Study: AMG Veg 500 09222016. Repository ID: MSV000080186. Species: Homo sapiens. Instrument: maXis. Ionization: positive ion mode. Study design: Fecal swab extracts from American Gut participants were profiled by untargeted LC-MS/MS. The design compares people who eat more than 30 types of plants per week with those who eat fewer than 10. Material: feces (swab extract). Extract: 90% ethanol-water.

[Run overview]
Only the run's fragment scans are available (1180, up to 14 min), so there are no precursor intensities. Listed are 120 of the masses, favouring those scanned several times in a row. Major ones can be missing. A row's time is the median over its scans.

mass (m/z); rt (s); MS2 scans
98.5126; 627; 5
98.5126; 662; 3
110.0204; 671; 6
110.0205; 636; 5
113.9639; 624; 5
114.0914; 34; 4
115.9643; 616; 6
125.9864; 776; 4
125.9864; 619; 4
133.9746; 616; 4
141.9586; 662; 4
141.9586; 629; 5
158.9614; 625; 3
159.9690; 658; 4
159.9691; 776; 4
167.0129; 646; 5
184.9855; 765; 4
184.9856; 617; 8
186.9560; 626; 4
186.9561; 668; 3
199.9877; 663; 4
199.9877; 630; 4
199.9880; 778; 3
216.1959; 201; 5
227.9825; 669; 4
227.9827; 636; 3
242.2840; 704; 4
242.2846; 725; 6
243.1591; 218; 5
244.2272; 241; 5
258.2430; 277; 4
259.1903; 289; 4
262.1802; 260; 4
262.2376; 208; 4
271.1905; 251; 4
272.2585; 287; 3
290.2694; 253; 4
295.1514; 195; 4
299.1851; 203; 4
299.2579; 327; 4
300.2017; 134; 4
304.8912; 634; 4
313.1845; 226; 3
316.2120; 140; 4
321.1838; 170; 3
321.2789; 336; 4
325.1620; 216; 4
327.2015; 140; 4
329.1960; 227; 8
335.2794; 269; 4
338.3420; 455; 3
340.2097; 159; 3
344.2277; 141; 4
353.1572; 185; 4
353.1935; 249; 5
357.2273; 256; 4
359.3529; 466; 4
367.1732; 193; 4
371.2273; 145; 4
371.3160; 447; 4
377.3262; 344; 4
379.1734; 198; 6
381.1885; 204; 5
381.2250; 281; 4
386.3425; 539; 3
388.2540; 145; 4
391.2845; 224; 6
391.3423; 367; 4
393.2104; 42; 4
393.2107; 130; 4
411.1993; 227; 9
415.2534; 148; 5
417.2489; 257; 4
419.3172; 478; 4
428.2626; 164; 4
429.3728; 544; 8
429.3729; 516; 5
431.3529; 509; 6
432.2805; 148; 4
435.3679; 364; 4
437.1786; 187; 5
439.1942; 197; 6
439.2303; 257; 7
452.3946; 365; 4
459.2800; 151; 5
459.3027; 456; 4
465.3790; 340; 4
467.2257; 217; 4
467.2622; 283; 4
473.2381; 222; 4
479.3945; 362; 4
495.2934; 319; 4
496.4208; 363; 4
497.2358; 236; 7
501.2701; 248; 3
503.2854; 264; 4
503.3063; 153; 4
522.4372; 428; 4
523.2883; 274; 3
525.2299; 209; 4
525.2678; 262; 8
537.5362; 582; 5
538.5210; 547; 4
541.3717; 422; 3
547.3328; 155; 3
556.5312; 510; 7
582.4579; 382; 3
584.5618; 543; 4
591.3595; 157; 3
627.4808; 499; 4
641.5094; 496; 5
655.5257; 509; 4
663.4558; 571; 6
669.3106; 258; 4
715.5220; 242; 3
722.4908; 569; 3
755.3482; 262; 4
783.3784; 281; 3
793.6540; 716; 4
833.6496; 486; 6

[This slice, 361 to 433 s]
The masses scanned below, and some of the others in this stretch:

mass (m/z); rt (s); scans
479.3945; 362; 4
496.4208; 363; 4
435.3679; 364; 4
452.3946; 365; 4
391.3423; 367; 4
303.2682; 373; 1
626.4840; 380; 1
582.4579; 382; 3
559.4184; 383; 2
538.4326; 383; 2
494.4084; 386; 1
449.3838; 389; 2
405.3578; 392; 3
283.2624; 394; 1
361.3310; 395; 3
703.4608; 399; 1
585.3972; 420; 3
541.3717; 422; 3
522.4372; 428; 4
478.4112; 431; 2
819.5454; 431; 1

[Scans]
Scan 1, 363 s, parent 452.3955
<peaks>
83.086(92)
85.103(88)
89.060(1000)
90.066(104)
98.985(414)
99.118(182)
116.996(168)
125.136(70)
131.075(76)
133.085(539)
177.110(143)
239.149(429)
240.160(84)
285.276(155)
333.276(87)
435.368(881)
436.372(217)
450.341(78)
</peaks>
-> Best ion formula, uncertain: C24H54NO6+.
Annotated peaks: 83.086: C6H11+; 239.149: C10H23O6+; 435.368: C24H51O6+ loss of NH3
Chance of each structure for C24H50O6 [M+NH4]+: 0.37 CCCCCCCCCCCCCCOCCOCCOCCOCCOCCO; 0.63 none of these

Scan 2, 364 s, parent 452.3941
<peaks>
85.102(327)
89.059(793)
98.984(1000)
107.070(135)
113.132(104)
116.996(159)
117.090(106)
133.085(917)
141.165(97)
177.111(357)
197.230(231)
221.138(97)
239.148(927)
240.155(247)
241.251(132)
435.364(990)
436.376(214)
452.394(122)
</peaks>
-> The ion is C24H54NO6+. Another ion of the same compound would help confirm this.

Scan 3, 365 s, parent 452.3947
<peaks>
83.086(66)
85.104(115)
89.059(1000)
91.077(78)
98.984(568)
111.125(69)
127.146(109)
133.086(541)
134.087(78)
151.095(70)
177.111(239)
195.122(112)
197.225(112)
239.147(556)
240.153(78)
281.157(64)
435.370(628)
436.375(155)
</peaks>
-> Best ion formula, uncertain: C24H54NO6+. Another ion of the same compound would help confirm this.
Annotated peaks: 83.086: C6H11+; 195.122: C8H19O5+; 435.370: C24H51O6+ loss of NH3

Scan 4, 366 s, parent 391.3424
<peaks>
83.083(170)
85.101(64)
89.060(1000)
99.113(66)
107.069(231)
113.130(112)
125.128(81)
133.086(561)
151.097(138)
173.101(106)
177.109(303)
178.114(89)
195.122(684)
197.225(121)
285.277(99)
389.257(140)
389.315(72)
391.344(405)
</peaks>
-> Tentatively 2-[2-[2-(2-tetradecoxyethoxy)ethoxy]ethoxy]ethanol, CCCCCCCCCCCCCCOCCOCCOCCOCCO or a related isomer (C22H46O5, [M+H]+). Class: Organooxygen compounds. A better scan would help confirm this.
Annotated peaks: 85.101: C6H13+; 151.097: C6H15O4+; 195.122: C8H19O5+; 197.225: C14H29+; 391.344: precursor

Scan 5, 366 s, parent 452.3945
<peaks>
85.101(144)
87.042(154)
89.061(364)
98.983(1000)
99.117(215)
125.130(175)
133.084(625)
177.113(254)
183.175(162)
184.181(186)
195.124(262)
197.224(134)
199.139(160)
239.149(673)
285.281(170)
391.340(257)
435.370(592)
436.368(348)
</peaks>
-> Likely formula C24H50O6 ([M+NH4]+, ion C24H54NO6+).

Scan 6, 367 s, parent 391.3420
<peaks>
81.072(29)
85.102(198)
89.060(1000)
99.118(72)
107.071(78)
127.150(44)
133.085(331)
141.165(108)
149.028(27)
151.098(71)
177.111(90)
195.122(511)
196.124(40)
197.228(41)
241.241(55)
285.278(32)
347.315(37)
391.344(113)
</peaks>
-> Tentatively 2-[2-[2-(2-tetradecoxyethoxy)ethoxy]ethoxy]ethanol, CCCCCCCCCCCCCCOCCOCCOCCOCCO or a related isomer (C22H46O5, [M+H]+). Class: Organooxygen compounds.
Annotated peaks: 85.102: C6H13+; 99.118: C7H15+; 107.071: C4H11O3+; 195.122: C8H19O5+; 391.344: precursor

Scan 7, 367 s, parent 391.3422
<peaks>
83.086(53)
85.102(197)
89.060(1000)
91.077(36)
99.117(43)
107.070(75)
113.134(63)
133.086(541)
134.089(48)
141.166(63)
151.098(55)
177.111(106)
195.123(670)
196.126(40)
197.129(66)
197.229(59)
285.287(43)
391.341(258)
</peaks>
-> Likely formula C22H46O5 ([M+H]+, ion C22H47O5+). Class: Organooxygen compounds.
Annotated peaks: 83.086: C6H11+; 85.102: C6H13+; 99.117: C7H15+; 107.070: C4H11O3+; 195.123: C8H19O5+; 391.341: precursor
Chance of each structure for C22H46O5 [M+H]+: 0.48 2-[2-[2-(2-tetradecoxyethoxy)ethoxy]ethoxy]ethanol, CCCCCCCCCCCCCCOCCOCCOCCOCCO; 0.52 none of these

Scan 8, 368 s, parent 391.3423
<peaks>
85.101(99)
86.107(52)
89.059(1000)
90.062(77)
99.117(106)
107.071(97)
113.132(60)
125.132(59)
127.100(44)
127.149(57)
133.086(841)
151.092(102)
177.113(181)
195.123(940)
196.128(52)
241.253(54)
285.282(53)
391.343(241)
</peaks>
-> The ion is C22H47O5+. Class: Organooxygen compounds.
Annotated peaks: 85.101: C6H13+; 99.117: C7H15+; 107.071: C4H11O3+; 113.132: C8H17+; 125.132: C9H17+; 127.149: C9H19+; 195.123: C8H19O5+; 241.253: C16H33O+; 391.343: precursor

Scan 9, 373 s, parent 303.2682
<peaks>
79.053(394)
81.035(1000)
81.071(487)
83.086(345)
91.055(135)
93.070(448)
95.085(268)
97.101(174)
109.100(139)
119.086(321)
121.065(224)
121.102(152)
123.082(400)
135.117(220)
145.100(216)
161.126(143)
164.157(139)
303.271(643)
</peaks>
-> The ion is C21H35O+. A better scan would help confirm this.
Annotated peaks: 79.053: C6H7+; 81.071: C6H9+; 83.086: C6H11+; 93.070: C7H9+; 95.085: C7H11+; 97.101: C7H13+; 119.086: C9H11+; 121.065: C8H9O+; 135.117: C10H15+; 303.271: precursor
Chance of each structure for C21H34O [M+H]+: 0.12 CCC1CCC2C3CCC4CCCC(=O)C4(C)C3CCC12C; 0.09 CC1=CCC2(C)C3CCC4(C)C(O)CCC4C3CCC2(C)C1; 0.08 CCC1C(=O)CC2C3CCC4CCCCC4(C)C3CCC12C; 0.07 CCC1CCC2C3CCC4CC(=O)CCC4(C)C3CCC12C; 0.64 none of these

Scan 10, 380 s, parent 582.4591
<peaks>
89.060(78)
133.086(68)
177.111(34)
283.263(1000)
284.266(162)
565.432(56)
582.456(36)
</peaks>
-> Likely CCCCCCCCCCCCCCCC(=O)OCCOCCOCCOCCOCCOCCOCCO or a close isomer (C30H60O9, [M+NH4]+). Class: Fatty Acyls.
Annotated peaks: 89.060: C4H9O2+; 133.086: C6H13O3+; 283.263: C18H35O2+; 565.432: C30H61O9+ loss of NH3; 582.456: precursor

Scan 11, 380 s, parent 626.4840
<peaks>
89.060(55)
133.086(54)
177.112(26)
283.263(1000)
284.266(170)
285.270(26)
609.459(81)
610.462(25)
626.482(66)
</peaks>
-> Tentatively CCCCCCCCCCCCCCCC(=O)OCCOCCOCCOCCOCCOCCOCCOCCO or a related isomer (C32H64O10, [M+NH4]+). Class: Fatty Acyls.
Annotated peaks: 89.060: C4H9O2+; 133.086: C6H13O3+; 283.263: C18H35O2+; 609.459: C32H65O10+ loss of NH3; 626.482: precursor

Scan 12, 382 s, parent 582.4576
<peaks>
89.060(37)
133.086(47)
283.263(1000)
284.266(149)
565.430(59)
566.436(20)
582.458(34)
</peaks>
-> Likely CCCCCCCCCCCCCCCC(=O)OCCOCCOCCOCCOCCOCCOCCO or a close isomer (C30H60O9, [M+NH4]+). Class: Fatty Acyls.
Annotated peaks: 133.086: C6H13O3+; 283.263: C18H35O2+; 565.430: C30H61O9+ loss of NH3; 582.458: precursor

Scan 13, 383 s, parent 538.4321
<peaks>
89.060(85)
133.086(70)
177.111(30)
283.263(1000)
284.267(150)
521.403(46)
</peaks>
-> Likely CCCCCCCCCCCCCCCC(=O)OCCOCCOCCOCCOCCOCCO or a close isomer (C28H56O8, [M+NH4]+). Class: Fatty Acyls.
Annotated peaks: 283.263: C18H35O2+; 521.403: C28H57O8+ loss of NH3

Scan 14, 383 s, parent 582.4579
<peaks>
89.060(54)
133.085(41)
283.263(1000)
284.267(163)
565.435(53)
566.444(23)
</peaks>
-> Likely CCCCCCCCCCCCCCCC(=O)OCCOCCOCCOCCOCCOCCOCCO or a close isomer (C30H60O9, [M+NH4]+). Class: Fatty Acyls.
Annotated peaks: 89.060: C4H9O2+; 133.085: C6H13O3+; 283.263: C18H35O2+; 565.435: C30H61O9+ loss of NH3

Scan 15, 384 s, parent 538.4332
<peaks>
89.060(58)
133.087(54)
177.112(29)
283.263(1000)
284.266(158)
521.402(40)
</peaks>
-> Likely CCCCCCCCCCCCCCCC(=O)OCCOCCOCCOCCOCCOCCO or a close isomer (C28H56O8, [M+NH4]+). Class: Fatty Acyls.
Annotated peaks: 283.263: C18H35O2+; 521.402: C28H57O8+ loss of NH3

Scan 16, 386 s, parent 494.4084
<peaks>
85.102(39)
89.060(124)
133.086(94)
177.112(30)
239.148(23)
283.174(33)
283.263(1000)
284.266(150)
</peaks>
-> The ion is C26H56NO7+. Some main peaks are unassigned, so the spectrum may be mixed.

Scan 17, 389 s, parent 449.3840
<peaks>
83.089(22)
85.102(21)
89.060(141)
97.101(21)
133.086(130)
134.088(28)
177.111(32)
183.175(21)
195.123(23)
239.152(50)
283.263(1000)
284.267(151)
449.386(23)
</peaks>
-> The ion is C25H53O6+. Some main peaks are unassigned, so the spectrum may be mixed.

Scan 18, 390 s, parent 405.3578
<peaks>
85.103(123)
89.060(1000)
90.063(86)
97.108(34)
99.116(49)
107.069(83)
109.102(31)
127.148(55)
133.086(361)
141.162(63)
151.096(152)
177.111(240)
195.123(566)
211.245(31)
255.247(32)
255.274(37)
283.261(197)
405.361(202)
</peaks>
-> Likely formula C23H48O5 ([M+H]+, ion C23H49O5+). Class: Organooxygen compounds. A better scan would help confirm this.
Annotated peaks: 99.116: C7H15+; 127.148: C9H19+; 195.123: C8H19O5+; 405.361: precursor
Chance of each structure for C23H48O5 [M+H]+: 0.39 2-[2-[2-(2-pentadecoxyethoxy)ethoxy]ethoxy]ethanol, CCCCCCCCCCCCCCCOCCOCCOCCOCCO; 0.61 none of these

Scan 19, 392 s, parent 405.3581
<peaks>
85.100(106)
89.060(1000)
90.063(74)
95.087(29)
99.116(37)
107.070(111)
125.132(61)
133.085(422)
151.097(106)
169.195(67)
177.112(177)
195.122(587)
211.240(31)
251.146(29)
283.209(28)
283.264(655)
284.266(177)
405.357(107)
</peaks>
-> Tentatively 2-[2-[2-(2-pentadecoxyethoxy)ethoxy]ethoxy]ethanol, CCCCCCCCCCCCCCCOCCOCCOCCOCCO or a related isomer (C23H48O5, [M+H]+). Class: Organooxygen compounds.
Annotated peaks: 107.070: C4H11O3+; 125.132: C9H17+; 151.097: C6H15O4+; 169.195: C12H25+; 195.122: C8H19O5+; 405.357: precursor
Chance of each structure for C23H48O5 [M+H]+: 0.33 2-[2-[2-(2-pentadecoxyethoxy)ethoxy]ethoxy]ethanol, CCCCCCCCCCCCCCCOCCOCCOCCOCCO; 0.67 none of these

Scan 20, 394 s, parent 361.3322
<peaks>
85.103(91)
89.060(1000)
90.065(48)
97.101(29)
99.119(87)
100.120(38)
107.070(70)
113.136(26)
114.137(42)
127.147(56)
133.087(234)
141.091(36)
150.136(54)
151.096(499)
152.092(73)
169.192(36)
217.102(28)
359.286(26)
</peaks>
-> Likely 2-[2-(2-pentadecoxyethoxy)ethoxy]ethanol, CCCCCCCCCCCCCCCOCCOCCOCCO or a close isomer (C21H44O4, [M+H]+). Class: Organooxygen compounds.
Annotated peaks: 107.070: C4H11O3+; 151.096: C6H15O4+

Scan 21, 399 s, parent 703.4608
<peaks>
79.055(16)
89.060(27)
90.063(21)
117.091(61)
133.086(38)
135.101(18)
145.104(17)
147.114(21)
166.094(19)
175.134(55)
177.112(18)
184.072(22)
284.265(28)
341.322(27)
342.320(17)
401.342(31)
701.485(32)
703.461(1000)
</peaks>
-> Low-mass fragments fit 135.101 C6H15O3+, 133.086 C6H13O3+, 117.091 C6H13O2+, 89.060 C4H9O2+. Possible markers: 133.086 (polyethylene glycol unit), 89.060 (polyethylene glycol unit). No formula scored well. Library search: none.

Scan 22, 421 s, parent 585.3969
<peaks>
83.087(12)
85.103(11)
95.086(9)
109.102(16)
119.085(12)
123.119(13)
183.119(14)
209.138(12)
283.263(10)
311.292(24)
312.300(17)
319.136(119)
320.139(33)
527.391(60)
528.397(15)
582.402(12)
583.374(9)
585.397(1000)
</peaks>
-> Tentatively CCCCCCCCCCCCCCCCCC(=O)OCCOCCOCCOCCOCCOCC(=O)O or a related isomer (C30H58O9, [M+Na]+). Class: Carboxylic acids and derivatives. A better scan would help confirm this.
Annotated peaks: 95.086: C7H11+; 109.102: C8H13+; 119.085: C9H11+; 209.138: C9H21O5+; 283.263: C18H35O2+; 319.136: C12H24NaO8+; 527.391: C28H56NaO7+ loss of C2H2O2; 585.397: precursor

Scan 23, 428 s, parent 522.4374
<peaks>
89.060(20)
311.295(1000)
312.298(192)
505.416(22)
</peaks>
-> The ion is C28H60NO7+. Some main peaks are unassigned, so the spectrum may be mixed.

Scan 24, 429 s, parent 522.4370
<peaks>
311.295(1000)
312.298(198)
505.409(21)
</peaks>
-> The ion is C28H60NO7+. Some main peaks are unassigned, so the spectrum may be mixed.

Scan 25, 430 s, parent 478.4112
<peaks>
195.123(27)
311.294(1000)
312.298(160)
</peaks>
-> The ion is C26H56NO6+. Some main peaks are unassigned, so the spectrum may be mixed.

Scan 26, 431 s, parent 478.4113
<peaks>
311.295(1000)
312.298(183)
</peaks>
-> The ion is C26H56NO6+. Some main peaks are unassigned, so the spectrum may be mixed.

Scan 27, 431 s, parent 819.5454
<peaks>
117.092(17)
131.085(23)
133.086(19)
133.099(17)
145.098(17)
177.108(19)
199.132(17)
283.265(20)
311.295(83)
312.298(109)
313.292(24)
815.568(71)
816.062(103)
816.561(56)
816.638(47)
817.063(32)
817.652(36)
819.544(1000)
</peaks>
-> Low-mass fragments fit 131.085 C10H11+, 117.092 C6H13O2+. No formula scored well. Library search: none.

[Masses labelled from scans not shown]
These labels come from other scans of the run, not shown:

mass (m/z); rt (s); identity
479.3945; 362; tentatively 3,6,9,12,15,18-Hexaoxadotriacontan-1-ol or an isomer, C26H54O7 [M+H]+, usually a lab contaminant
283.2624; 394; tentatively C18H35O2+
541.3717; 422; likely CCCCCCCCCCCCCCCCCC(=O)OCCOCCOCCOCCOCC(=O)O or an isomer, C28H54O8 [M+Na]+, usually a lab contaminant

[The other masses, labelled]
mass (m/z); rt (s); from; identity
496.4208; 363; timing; probably [M+NH4]+ of the molecule that gives 479.3945 (tentatively 3,6,9,12,15,18-Hexaoxadotriacontan-1-ol or an isomer), usually a lab contaminant
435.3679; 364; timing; probably [M+H]+ of the molecule that gives 452.3946 (C24H50O6)
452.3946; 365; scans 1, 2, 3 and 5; probably C24H50O6 [M+NH4]+
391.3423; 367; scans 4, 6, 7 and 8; tentatively 2-[2-[2-(2-tetradecoxyethoxy)ethoxy]ethoxy]ethanol or an isomer, C22H46O5 [M+H]+, usually a lab contaminant
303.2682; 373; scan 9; probably C21H35O+
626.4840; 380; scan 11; tentatively CCCCCCCCCCCCCCCC(=O)OCCOCCOCCOCCOCCOCCOCCOCCO or an isomer, C32H64O10 [M+NH4]+, usually a lab contaminant
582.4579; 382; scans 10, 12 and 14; likely CCCCCCCCCCCCCCCC(=O)OCCOCCOCCOCCOCCOCCOCCO or an isomer, C30H60O9 [M+NH4]+, usually a lab contaminant
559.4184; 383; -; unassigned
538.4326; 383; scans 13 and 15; likely CCCCCCCCCCCCCCCC(=O)OCCOCCOCCOCCOCCOCCO or an isomer, C28H56O8 [M+NH4]+, usually a lab contaminant
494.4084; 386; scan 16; probably C26H56NO7+ (the spectrum may be mixed)
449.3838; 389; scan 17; probably C25H53O6+ (the spectrum may be mixed)
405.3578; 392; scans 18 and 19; tentatively 2-[2-[2-(2-pentadecoxyethoxy)ethoxy]ethoxy]ethanol or an isomer, C23H48O5 [M+H]+, usually a lab contaminant
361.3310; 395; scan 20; likely 2-[2-(2-pentadecoxyethoxy)ethoxy]ethanol or an isomer, C21H44O4 [M+H]+, usually a lab contaminant
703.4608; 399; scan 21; unassigned
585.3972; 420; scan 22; tentatively CCCCCCCCCCCCCCCCCC(=O)OCCOCCOCCOCCOCCOCC(=O)O or an isomer, C30H58O9 [M+Na]+, usually a lab contaminant
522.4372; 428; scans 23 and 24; probably C28H60NO7+ (the spectrum may be mixed)
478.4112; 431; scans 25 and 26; probably C26H56NO6+ (the spectrum may be mixed)
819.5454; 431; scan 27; unassigned

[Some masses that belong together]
- At 362 s, 2 masses probably come from one molecule, tentatively 3,6,9,12,15,18-Hexaoxadotriacontan-1-ol or an isomer (C26H54O7), usually a lab contaminant: 479.3945 [M+H]+ and 496.4208 [M+NH4]+.
- At 365 s, 2 masses probably come from one molecule, C24H50O6: 452.3946 [M+NH4]+ and 435.3679 [M+H]+.